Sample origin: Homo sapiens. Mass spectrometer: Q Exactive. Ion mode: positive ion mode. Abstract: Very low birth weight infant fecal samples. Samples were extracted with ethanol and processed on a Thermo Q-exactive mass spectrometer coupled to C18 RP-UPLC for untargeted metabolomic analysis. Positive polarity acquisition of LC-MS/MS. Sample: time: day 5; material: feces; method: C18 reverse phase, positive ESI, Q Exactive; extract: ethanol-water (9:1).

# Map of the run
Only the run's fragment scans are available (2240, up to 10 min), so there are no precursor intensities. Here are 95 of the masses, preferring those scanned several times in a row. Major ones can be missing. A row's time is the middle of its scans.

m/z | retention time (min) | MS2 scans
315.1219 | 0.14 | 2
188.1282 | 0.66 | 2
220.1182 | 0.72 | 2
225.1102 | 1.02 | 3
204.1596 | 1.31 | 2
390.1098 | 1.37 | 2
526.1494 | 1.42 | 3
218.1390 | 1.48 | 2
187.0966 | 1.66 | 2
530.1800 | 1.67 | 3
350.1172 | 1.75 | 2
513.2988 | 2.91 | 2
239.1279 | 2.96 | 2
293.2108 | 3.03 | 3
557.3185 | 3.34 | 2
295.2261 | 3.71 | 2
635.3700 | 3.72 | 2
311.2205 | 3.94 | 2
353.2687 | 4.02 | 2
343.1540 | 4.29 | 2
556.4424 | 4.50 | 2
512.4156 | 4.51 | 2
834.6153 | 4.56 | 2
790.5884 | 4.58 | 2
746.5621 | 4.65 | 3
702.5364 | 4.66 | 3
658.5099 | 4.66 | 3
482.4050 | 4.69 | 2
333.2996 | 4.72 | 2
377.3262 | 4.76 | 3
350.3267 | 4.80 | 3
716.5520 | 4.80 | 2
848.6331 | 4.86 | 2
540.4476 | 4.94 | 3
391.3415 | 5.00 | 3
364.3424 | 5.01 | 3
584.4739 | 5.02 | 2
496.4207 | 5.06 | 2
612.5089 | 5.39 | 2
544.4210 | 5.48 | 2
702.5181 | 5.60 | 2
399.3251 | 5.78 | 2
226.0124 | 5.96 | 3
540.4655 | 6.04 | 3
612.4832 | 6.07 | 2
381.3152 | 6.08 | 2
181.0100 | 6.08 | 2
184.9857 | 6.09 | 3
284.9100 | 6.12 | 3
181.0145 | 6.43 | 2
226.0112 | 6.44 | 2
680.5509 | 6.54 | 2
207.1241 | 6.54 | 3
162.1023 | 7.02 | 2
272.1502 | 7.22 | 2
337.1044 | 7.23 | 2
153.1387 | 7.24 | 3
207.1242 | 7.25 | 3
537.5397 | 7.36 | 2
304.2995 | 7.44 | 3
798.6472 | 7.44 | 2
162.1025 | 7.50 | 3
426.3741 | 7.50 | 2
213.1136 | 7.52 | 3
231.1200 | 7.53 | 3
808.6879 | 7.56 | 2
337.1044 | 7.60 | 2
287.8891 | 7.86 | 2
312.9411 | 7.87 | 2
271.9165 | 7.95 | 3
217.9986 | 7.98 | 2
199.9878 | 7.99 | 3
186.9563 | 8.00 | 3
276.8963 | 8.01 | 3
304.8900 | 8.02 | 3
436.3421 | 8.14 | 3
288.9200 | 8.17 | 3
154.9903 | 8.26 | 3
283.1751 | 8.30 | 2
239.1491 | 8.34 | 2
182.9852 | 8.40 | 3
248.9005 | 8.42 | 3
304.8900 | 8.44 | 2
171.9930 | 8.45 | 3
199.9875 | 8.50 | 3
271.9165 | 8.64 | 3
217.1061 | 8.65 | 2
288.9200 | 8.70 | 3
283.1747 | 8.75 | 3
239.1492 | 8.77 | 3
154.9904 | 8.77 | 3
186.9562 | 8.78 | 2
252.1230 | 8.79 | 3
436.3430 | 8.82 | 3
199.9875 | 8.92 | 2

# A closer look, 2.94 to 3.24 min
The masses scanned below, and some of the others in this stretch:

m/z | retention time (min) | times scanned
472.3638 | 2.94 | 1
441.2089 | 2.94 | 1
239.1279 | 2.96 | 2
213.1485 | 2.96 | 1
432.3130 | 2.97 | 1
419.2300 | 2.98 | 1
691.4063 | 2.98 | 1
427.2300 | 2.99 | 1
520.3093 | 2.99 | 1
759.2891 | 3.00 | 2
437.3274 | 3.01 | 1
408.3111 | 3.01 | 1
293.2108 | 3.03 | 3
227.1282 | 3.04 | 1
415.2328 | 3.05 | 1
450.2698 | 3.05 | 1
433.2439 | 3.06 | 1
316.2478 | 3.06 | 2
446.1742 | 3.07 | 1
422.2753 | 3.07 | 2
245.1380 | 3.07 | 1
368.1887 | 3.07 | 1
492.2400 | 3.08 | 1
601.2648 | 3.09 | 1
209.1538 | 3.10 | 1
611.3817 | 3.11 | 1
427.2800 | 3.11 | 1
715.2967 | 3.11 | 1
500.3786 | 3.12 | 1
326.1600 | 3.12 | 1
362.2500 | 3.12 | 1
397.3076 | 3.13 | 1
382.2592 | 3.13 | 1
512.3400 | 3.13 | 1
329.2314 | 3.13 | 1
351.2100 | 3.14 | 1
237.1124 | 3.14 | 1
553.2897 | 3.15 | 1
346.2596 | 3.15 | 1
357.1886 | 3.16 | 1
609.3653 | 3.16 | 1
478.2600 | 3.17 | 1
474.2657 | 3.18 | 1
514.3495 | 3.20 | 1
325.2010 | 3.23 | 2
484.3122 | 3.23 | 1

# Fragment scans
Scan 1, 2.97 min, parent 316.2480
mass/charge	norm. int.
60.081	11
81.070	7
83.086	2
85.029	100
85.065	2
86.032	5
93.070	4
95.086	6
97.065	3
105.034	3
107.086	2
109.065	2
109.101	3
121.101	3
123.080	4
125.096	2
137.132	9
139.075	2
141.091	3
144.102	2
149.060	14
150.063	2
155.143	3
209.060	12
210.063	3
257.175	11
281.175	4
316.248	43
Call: Fragments are those of a acylcarnitine. Mass fits CAR 10:0, C17H33NO4, as [M+H]+.
Annotated peaks: 316.248 precursor; 257.175 C14H25O4+ loss of C3H9N; 149.060 C9H9O2+; 137.132 C10H17+; 95.086 C7H11+; 85.029 C4H5O2+; 81.070 C6H9+; 60.081 C3H10N+

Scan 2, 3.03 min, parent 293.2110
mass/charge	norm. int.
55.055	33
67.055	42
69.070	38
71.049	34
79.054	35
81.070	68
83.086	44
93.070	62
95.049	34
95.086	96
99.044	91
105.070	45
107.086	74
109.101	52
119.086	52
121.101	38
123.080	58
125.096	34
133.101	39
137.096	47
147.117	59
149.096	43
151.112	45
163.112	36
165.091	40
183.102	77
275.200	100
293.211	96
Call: The ion is C18H29O3+.
Annotated peaks: 293.211 precursor; 275.200 C18H27O2+ loss of H2O; 183.102 C10H15O3+; 165.091 C10H13O2+; 163.112 C11H15O+; 151.112 C10H15O+; 149.096 C10H13O+; 147.117 C11H15+; 137.096 C9H13O+; 133.101 C10H13+; 125.096 C8H13O+; 123.080 C8H11O+; 121.101 C9H13+; 119.086 C9H11+; 109.101 C8H13+; 107.086 C8H11+; 105.070 C8H9+; 99.044 C5H7O2+; 95.086 C7H11+; 95.049 C6H7O+; 93.070 C7H9+; 83.086 C6H11+; 81.070 C6H9+; 79.054 C6H7+; 71.049 C4H7O+; 69.070 C5H9+; 67.055 C5H7+; 55.055 C4H7+

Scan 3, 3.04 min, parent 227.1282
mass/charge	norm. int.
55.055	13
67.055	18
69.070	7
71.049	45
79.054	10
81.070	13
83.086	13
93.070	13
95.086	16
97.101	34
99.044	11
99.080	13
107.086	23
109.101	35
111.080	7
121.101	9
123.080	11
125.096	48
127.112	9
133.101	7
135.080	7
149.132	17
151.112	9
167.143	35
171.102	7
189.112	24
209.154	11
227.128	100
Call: The ion is C12H19O4+. Possibly formed in the source.
Annotated peaks: 227.128 precursor; 189.112 C9H17O4+ loss of C3H2; 171.102 C9H15O3+ loss of C3H4O; 151.112 C10H15O+ loss of C2H4O3; 149.132 C11H17+ loss of CH2O4; 135.080 C9H11O+ loss of C3H8O3; 133.101 C10H13+ loss of C2H6O4; 127.112 C8H15O+; 125.096 C8H13O+; 123.080 C8H11O+; 121.101 C9H13+; 111.080 C7H11O+; 109.101 C8H13+; 107.086 C8H11+; 99.080 C6H11O+; 99.044 C5H7O2+; 97.101 C7H13+; 95.086 C7H11+; 93.070 C7H9+; 83.086 C6H11+; 81.070 C6H9+; 79.054 C6H7+; 71.049 C4H7O+; 69.070 C5H9+; 67.055 C5H7+; 55.055 C4H7+

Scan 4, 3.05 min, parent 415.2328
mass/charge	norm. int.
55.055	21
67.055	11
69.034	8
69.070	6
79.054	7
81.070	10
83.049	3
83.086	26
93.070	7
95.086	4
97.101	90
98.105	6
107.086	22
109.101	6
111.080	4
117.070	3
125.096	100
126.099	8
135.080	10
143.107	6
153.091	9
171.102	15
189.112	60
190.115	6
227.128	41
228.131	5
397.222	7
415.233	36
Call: The ion is C21H35O8+.
Annotated peaks: 415.233 precursor; 397.222 C21H33O7+ loss of H2O; 227.128 C12H19O4+; 189.112 C9H17O4+; 171.102 C9H15O3+; 153.091 C9H13O2+; 143.107 C8H15O2+; 135.080 C9H11O+; 125.096 C8H13O+; 111.080 C7H11O+; 109.101 C8H13+; 107.086 C8H11+; 97.101 C7H13+; 93.070 C7H9+; 83.086 C6H11+; 81.070 C6H9+; 79.054 C6H7+; 69.070 C5H9+; 69.034 C4H5O+; 67.055 C5H7+; 55.055 C4H7+

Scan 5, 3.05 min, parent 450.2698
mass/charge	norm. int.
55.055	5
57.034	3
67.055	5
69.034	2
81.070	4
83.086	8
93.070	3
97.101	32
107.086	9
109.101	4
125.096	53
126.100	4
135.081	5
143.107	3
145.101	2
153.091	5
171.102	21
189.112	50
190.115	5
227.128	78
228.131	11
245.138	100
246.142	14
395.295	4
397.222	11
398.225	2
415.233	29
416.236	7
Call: Tentative composition C21H40NO9+.
Annotated peaks: 415.233 C21H35O8+ loss of H2O + NH3; 397.222 C21H33O7+ loss of 2 H2O + NH3; 245.138 C12H21O5+; 227.128 C12H19O4+; 189.112 C9H17O4+; 171.102 C9H15O3+; 153.091 C9H13O2+; 135.081 C9H11O+; 125.096 C8H13O+; 107.086 C8H11+; 97.101 C7H13+; 83.086 C6H11+; 81.070 C6H9+; 67.055 C5H7+; 55.055 C4H7+

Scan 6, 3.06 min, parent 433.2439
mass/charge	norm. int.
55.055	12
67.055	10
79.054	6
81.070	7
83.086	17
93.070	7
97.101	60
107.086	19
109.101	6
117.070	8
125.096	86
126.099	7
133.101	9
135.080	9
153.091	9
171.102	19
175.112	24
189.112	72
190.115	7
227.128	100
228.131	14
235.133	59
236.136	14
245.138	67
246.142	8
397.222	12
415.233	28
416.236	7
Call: Tentative composition C21H37O9+.
Annotated peaks: 415.233 C21H35O8+ loss of H2O; 397.222 C21H33O7+ loss of 2 H2O; 245.138 C12H21O5+; 235.133 C14H19O3+; 227.128 C12H19O4+; 189.112 C9H17O4+; 175.112 C12H15O+; 171.102 C9H15O3+; 153.091 C9H13O2+; 135.080 C9H11O+; 133.101 C10H13+; 125.096 C8H13O+; 117.070 C9H9+; 109.101 C8H13+; 107.086 C8H11+; 97.101 C7H13+; 93.070 C7H9+; 83.086 C6H11+; 81.070 C6H9+; 79.054 C6H7+; 67.055 C5H7+; 55.055 C4H7+

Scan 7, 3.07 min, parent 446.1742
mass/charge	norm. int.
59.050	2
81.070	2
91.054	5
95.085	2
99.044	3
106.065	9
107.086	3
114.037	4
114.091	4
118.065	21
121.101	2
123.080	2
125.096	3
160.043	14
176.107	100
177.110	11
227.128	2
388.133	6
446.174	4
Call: Ion C22H28N3O5S+, likely [M+H]+ of C22H27N3O5S; structure open.
Annotated peaks: 446.174 precursor; 388.133 C19H22N3O4S+ loss of C3H6O; 176.107 C11H14NO+; 160.043 C6H10NO2S+; 118.065 C8H8N+; 114.037 C5H8NS+; 106.065 C7H8N+; 91.054 C7H7+

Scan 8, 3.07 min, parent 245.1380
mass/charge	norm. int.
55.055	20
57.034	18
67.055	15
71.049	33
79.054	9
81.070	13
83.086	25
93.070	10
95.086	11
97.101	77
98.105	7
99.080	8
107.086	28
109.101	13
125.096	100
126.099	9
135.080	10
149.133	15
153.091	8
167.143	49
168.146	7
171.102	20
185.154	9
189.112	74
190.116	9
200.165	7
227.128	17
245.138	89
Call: The ion is C12H21O5+.
Annotated peaks: 245.138 precursor; 227.128 C12H19O4+ loss of H2O; 189.112 C9H17O4+ loss of C3H4O; 171.102 C9H15O3+ loss of C3H6O2; 167.143 C11H19O+ loss of CH2O4; 153.091 C9H13O2+ loss of C3H8O3; 149.133 C11H17+ loss of CH4O5; 135.080 C9H11O+; 125.096 C8H13O+; 109.101 C8H13+; 107.086 C8H11+; 99.080 C6H11O+; 97.101 C7H13+; 95.086 C7H11+; 93.070 C7H9+; 83.086 C6H11+; 81.070 C6H9+; 79.054 C6H7+; 71.049 C4H7O+; 67.055 C5H7+; 57.034 C3H5O+; 55.055 C4H7+

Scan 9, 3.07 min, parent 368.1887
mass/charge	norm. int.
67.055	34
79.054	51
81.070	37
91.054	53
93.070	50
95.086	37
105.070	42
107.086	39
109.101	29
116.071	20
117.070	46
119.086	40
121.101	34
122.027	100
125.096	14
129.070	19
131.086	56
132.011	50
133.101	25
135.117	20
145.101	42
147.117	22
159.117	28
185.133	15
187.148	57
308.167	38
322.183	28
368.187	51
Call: Ion C19H30NO4S+, likely [M+H]+ of C19H29NO4S; structure open.
Annotated peaks: 368.187 precursor; 322.183 C18H28NO2S+ loss of CH2O2; 308.167 C17H26NO2S+ loss of C2H4O2; 187.148 C14H19+; 185.133 C14H17+; 159.117 C12H15+; 147.117 C11H15+; 145.101 C11H13+; 135.117 C10H15+; 133.101 C10H13+; 132.011 C4H6NO2S+; 131.086 C10H11+; 129.070 C10H9+; 125.096 C8H13O+; 122.027 C3H8NO2S+; 121.101 C9H13+; 119.086 C9H11+; 117.070 C9H9+; 116.071 C5H10NO2+; 109.101 C8H13+; 107.086 C8H11+; 105.070 C8H9+; 95.086 C7H11+; 93.070 C7H9+; 91.054 C7H7+; 81.070 C6H9+; 79.054 C6H7+; 67.055 C5H7+

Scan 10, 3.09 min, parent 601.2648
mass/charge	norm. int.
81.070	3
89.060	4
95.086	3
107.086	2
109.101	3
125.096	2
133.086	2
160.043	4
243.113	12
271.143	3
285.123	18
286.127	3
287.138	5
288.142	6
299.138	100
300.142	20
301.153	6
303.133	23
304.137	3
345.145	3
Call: The ion is C33H37N4O7+.
Annotated peaks: 303.133 C16H19N2O4+; 301.153 C17H21N2O3+; 299.138 C17H19N2O3+; 287.138 C16H19N2O3+; 285.123 C16H17N2O3+; 243.113 C14H15N2O2+

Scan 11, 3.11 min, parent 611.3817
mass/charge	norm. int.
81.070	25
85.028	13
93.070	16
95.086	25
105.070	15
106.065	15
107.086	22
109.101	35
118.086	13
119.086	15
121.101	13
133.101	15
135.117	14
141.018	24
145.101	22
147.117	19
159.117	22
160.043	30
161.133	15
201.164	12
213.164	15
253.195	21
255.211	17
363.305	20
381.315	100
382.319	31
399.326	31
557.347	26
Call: The ion is C33H55O10+.
Annotated peaks: 557.347 C33H49O7+ loss of 3 H2O; 399.326 C27H43O2+; 381.315 C27H41O+; 255.211 C19H27+; 253.195 C19H25+; 213.164 C16H21+; 201.164 C15H21+; 161.133 C12H17+; 159.117 C12H15+; 147.117 C11H15+; 145.101 C11H13+; 141.018 C6H5O4+; 135.117 C10H15+; 133.101 C10H13+; 121.101 C9H13+; 119.086 C9H11+; 109.101 C8H13+; 107.086 C8H11+; 105.070 C8H9+; 95.086 C7H11+; 93.070 C7H9+; 85.028 C4H5O2+; 81.070 C6H9+

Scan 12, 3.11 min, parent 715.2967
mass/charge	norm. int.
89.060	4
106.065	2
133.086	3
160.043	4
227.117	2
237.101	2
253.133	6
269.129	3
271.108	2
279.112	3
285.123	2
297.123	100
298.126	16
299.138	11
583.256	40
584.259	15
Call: Ion C38H43N4O10+, likely [M+H]+ of C38H42N4O10; structure open.
Annotated peaks: 583.256 C33H35N4O6+; 299.138 C17H19N2O3+; 297.123 C17H17N2O3+; 253.133 C16H17N2O+

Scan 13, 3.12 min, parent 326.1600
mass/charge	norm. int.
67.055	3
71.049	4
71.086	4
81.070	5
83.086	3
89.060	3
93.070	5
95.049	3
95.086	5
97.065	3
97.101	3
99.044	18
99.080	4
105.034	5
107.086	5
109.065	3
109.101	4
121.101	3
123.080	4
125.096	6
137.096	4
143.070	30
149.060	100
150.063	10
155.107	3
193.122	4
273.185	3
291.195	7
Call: Ion C16H24NO6+, likely [M+NH4]+ of C16H20O6; structure open.
Annotated peaks: 149.060 C9H9O2+; 143.070 C7H11O3+; 125.096 C8H13O+; 107.086 C8H11+; 105.034 C7H5O+; 99.080 C6H11O+; 99.044 C5H7O2+; 95.086 C7H11+; 93.070 C7H9+; 81.070 C6H9+
Structure candidates for C16H20O6 [M+NH4]+, most likely first: CC(=O)CCC(=O)OCCOCCOC(=O)c1ccccc1 (in silico) 20%; other 80%

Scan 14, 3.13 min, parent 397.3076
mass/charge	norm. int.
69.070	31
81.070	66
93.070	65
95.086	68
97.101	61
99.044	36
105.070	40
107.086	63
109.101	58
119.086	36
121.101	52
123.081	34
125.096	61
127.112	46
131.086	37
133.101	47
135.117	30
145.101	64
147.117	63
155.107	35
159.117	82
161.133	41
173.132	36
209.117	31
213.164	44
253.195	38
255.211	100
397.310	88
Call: The ion is C27H41O2+. Likely class: Steroids and steroid derivatives.
Annotated peaks: 397.310 precursor; 255.211 C19H27+; 253.195 C19H25+; 213.164 C16H21+; 173.132 C13H17+; 161.133 C12H17+; 159.117 C12H15+; 155.107 C9H15O2+; 147.117 C11H15+; 145.101 C11H13+; 135.117 C10H15+; 133.101 C10H13+; 131.086 C10H11+; 127.112 C8H15O+; 125.096 C8H13O+; 123.081 C8H11O+; 121.101 C9H13+; 119.086 C9H11+; 109.101 C8H13+; 107.086 C8H11+; 105.070 C8H9+; 99.044 C5H7O2+; 97.101 C7H13+; 95.086 C7H11+; 93.070 C7H9+; 81.070 C6H9+; 69.070 C5H9+
Structure candidates, most likely first: 3beta,7alpha-Dihydroxy-5-cholestenoate, CC(CCCC(C)C1CCC2C3C(O)C=C4CC(O)CCC4(C)C3CCC12C)C(=O)O as [M+H-2H2O]+ 22%; CC(CCCC(C)C1CCC2C3C=CC4=CC(O)CCC4(C)C3CCC12C)C(=O)O as [M+H-H2O]+ 4%; 3beta,4beta-dihydroxycholest-5-en-26-oate, CC(CCCC(C)C1CCC2C3CC=C4C(O)C(O)CCC4(C)C3CCC12C)C(=O)O as [M+H-2H2O]+ 4%; other 70%

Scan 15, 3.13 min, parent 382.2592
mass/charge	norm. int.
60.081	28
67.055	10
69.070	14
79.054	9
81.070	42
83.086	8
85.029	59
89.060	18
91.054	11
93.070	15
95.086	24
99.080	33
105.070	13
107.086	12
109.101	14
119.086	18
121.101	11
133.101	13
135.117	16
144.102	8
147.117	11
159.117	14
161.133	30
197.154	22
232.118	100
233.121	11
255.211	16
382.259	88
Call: Fragments are those of a acylcarnitine. Mass fits CAR 14:3;O, C21H35NO5, as [M+H]+.
Annotated peaks: 382.259 precursor; 255.211 C19H27+; 232.118 C10H18NO5+; 197.154 C12H21O2+; 161.133 C12H17+; 159.117 C12H15+; 147.117 C11H15+; 144.102 C7H14NO2+; 135.117 C10H15+; 133.101 C10H13+; 121.101 C9H13+; 119.086 C9H11+; 109.101 C8H13+; 107.086 C8H11+; 105.070 C8H9+; 99.080 C6H11O+; 95.086 C7H11+; 93.070 C7H9+; 91.054 C7H7+; 85.029 C4H5O2+; 83.086 C6H11+; 81.070 C6H9+; 79.054 C6H7+; 69.070 C5H9+; 67.055 C5H7+; 60.081 C3H10N+

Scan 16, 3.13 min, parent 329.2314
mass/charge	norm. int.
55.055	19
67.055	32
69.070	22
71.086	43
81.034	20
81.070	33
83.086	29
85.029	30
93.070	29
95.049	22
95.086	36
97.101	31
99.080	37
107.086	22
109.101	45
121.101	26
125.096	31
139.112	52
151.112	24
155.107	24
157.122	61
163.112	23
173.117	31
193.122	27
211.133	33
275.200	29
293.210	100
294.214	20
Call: Ion C18H33O5+, likely [M+H]+ of C18H32O5; structure open.
Annotated peaks: 293.210 C18H29O3+ loss of 2 H2O; 275.200 C18H27O2+ loss of 3 H2O; 211.133 C12H19O3+; 173.117 C9H17O3+; 163.112 C11H15O+; 157.122 C9H17O2+; 155.107 C9H15O2+; 151.112 C10H15O+; 139.112 C9H15O+; 125.096 C8H13O+; 121.101 C9H13+; 109.101 C8H13+; 107.086 C8H11+; 99.080 C6H11O+; 97.101 C7H13+; 95.086 C7H11+; 95.049 C6H7O+; 93.070 C7H9+; 85.029 C4H5O2+; 83.086 C6H11+; 81.070 C6H9+; 81.034 C5H5O+; 71.086 C5H11+; 69.070 C5H9+; 67.055 C5H7+; 55.055 C4H7+

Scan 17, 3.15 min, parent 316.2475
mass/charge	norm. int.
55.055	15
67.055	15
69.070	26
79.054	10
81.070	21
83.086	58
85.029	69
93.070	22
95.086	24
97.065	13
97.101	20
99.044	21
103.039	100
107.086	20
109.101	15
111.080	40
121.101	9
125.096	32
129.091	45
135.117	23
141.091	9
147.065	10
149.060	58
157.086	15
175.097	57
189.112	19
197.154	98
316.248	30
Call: Level 3: CAR 10:0 | C17H33NO4 | [M+H]+. Branching and the place of the chain on the backbone are not determined.
Annotated peaks: 316.248 precursor; 197.154 C12H21O2+; 189.112 C9H17O4+; 175.097 C8H15O4+; 157.086 C8H13O3+; 149.060 C9H9O2+; 147.065 C6H11O4+; 141.091 C8H13O2+; 135.117 C10H15+; 129.091 C7H13O2+; 125.096 C8H13O+; 121.101 C9H13+; 111.080 C7H11O+; 109.101 C8H13+; 107.086 C8H11+; 103.039 C4H7O3+; 99.044 C5H7O2+; 97.101 C7H13+; 97.065 C6H9O+; 95.086 C7H11+; 93.070 C7H9+; 85.029 C4H5O2+; 83.086 C6H11+; 81.070 C6H9+; 79.054 C6H7+; 69.070 C5H9+; 67.055 C5H7+; 55.055 C4H7+

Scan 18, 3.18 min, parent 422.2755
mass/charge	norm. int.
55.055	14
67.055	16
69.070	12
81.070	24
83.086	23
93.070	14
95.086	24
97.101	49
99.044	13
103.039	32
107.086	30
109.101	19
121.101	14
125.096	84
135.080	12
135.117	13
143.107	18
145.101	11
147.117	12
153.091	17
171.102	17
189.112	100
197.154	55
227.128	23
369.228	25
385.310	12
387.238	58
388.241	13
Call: Ion C20H40NO8+, likely [M+NH4]+ of C20H36O8; structure open.
Annotated peaks: 387.238 C20H35O7+ loss of H2O + NH3; 369.228 C20H33O6+ loss of 2 H2O + NH3; 227.128 C12H19O4+; 197.154 C12H21O2+; 189.112 C9H17O4+; 171.102 C9H15O3+; 153.091 C9H13O2+; 147.117 C11H15+; 145.101 C11H13+; 143.107 C8H15O2+; 135.117 C10H15+; 135.080 C9H11O+; 125.096 C8H13O+; 121.101 C9H13+; 109.101 C8H13+; 107.086 C8H11+; 103.039 C4H7O3+; 99.044 C5H7O2+; 97.101 C7H13+; 95.086 C7H11+; 93.070 C7H9+; 83.086 C6H11+; 81.070 C6H9+; 69.070 C5H9+; 67.055 C5H7+; 55.055 C4H7+

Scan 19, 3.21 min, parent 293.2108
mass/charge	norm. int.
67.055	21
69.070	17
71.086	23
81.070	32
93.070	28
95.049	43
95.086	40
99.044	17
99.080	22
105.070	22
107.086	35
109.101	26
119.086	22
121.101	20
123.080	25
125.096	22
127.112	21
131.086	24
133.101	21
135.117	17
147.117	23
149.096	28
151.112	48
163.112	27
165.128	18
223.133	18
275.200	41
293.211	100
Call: The ion is C18H29O3+.
Annotated peaks: 293.211 precursor; 275.200 C18H27O2+ loss of H2O; 223.133 C13H19O3+ loss of C5H10; 165.128 C11H17O+; 163.112 C11H15O+; 151.112 C10H15O+; 149.096 C10H13O+; 147.117 C11H15+; 135.117 C10H15+; 133.101 C10H13+; 131.086 C10H11+; 127.112 C8H15O+; 125.096 C8H13O+; 123.080 C8H11O+; 121.101 C9H13+; 119.086 C9H11+; 109.101 C8H13+; 107.086 C8H11+; 105.070 C8H9+; 99.080 C6H11O+; 99.044 C5H7O2+; 95.086 C7H11+; 95.049 C6H7O+; 93.070 C7H9+; 81.070 C6H9+; 71.086 C5H11+; 69.070 C5H9+; 67.055 C5H7+

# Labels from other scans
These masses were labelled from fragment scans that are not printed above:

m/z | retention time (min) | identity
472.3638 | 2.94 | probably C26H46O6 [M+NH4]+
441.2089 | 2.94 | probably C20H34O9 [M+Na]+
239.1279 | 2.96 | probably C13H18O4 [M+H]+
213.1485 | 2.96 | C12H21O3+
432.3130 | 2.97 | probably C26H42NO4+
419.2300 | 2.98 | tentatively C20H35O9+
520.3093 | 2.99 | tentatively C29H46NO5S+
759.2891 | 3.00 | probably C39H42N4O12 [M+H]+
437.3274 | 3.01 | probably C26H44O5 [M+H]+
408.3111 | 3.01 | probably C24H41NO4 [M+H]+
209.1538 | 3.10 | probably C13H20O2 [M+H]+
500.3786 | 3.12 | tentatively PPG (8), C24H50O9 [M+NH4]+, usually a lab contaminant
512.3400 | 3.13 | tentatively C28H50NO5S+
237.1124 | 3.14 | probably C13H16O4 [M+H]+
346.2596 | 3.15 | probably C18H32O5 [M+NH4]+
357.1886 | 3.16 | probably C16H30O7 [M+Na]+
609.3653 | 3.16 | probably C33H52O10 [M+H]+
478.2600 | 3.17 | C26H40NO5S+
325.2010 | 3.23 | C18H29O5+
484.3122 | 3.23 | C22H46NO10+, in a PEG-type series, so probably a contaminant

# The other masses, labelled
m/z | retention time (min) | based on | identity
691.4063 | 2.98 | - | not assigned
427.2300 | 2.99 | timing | probably [M+Na]+ of the molecule that gives 422.2753 (C20H36O8)
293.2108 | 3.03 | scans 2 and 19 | C18H29O3+
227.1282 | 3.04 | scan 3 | C12H19O4+
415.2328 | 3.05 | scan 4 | C21H35O8+
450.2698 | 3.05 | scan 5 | tentatively C21H40NO9+
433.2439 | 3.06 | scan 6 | tentatively C21H37O9+
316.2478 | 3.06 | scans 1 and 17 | CAR 10:0, C17H33NO4 [M+H]+
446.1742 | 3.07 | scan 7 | probably C22H27N3O5S [M+H]+
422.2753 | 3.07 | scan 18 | probably C20H36O8 [M+NH4]+
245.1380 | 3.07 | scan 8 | C12H21O5+
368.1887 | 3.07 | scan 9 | probably C19H29NO4S [M+H]+
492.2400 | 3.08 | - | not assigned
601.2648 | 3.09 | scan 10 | C33H37N4O7+
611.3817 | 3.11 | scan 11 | C33H55O10+
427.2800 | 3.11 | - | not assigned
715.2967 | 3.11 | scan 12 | probably C38H42N4O10 [M+H]+
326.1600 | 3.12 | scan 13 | probably C16H20O6 [M+NH4]+
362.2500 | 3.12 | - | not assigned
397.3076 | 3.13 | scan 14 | C27H41O2+
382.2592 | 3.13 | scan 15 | CAR 14:3;O, C21H35NO5 [M+H]+
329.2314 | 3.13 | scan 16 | probably C18H32O5 [M+H]+
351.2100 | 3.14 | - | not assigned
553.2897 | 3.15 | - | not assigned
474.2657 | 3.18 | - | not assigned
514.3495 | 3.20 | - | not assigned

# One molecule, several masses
- At 3.07 min, 2 masses probably come from one molecule, C20H36O8: 422.2753 [M+NH4]+ and 427.2300 [M+Na]+.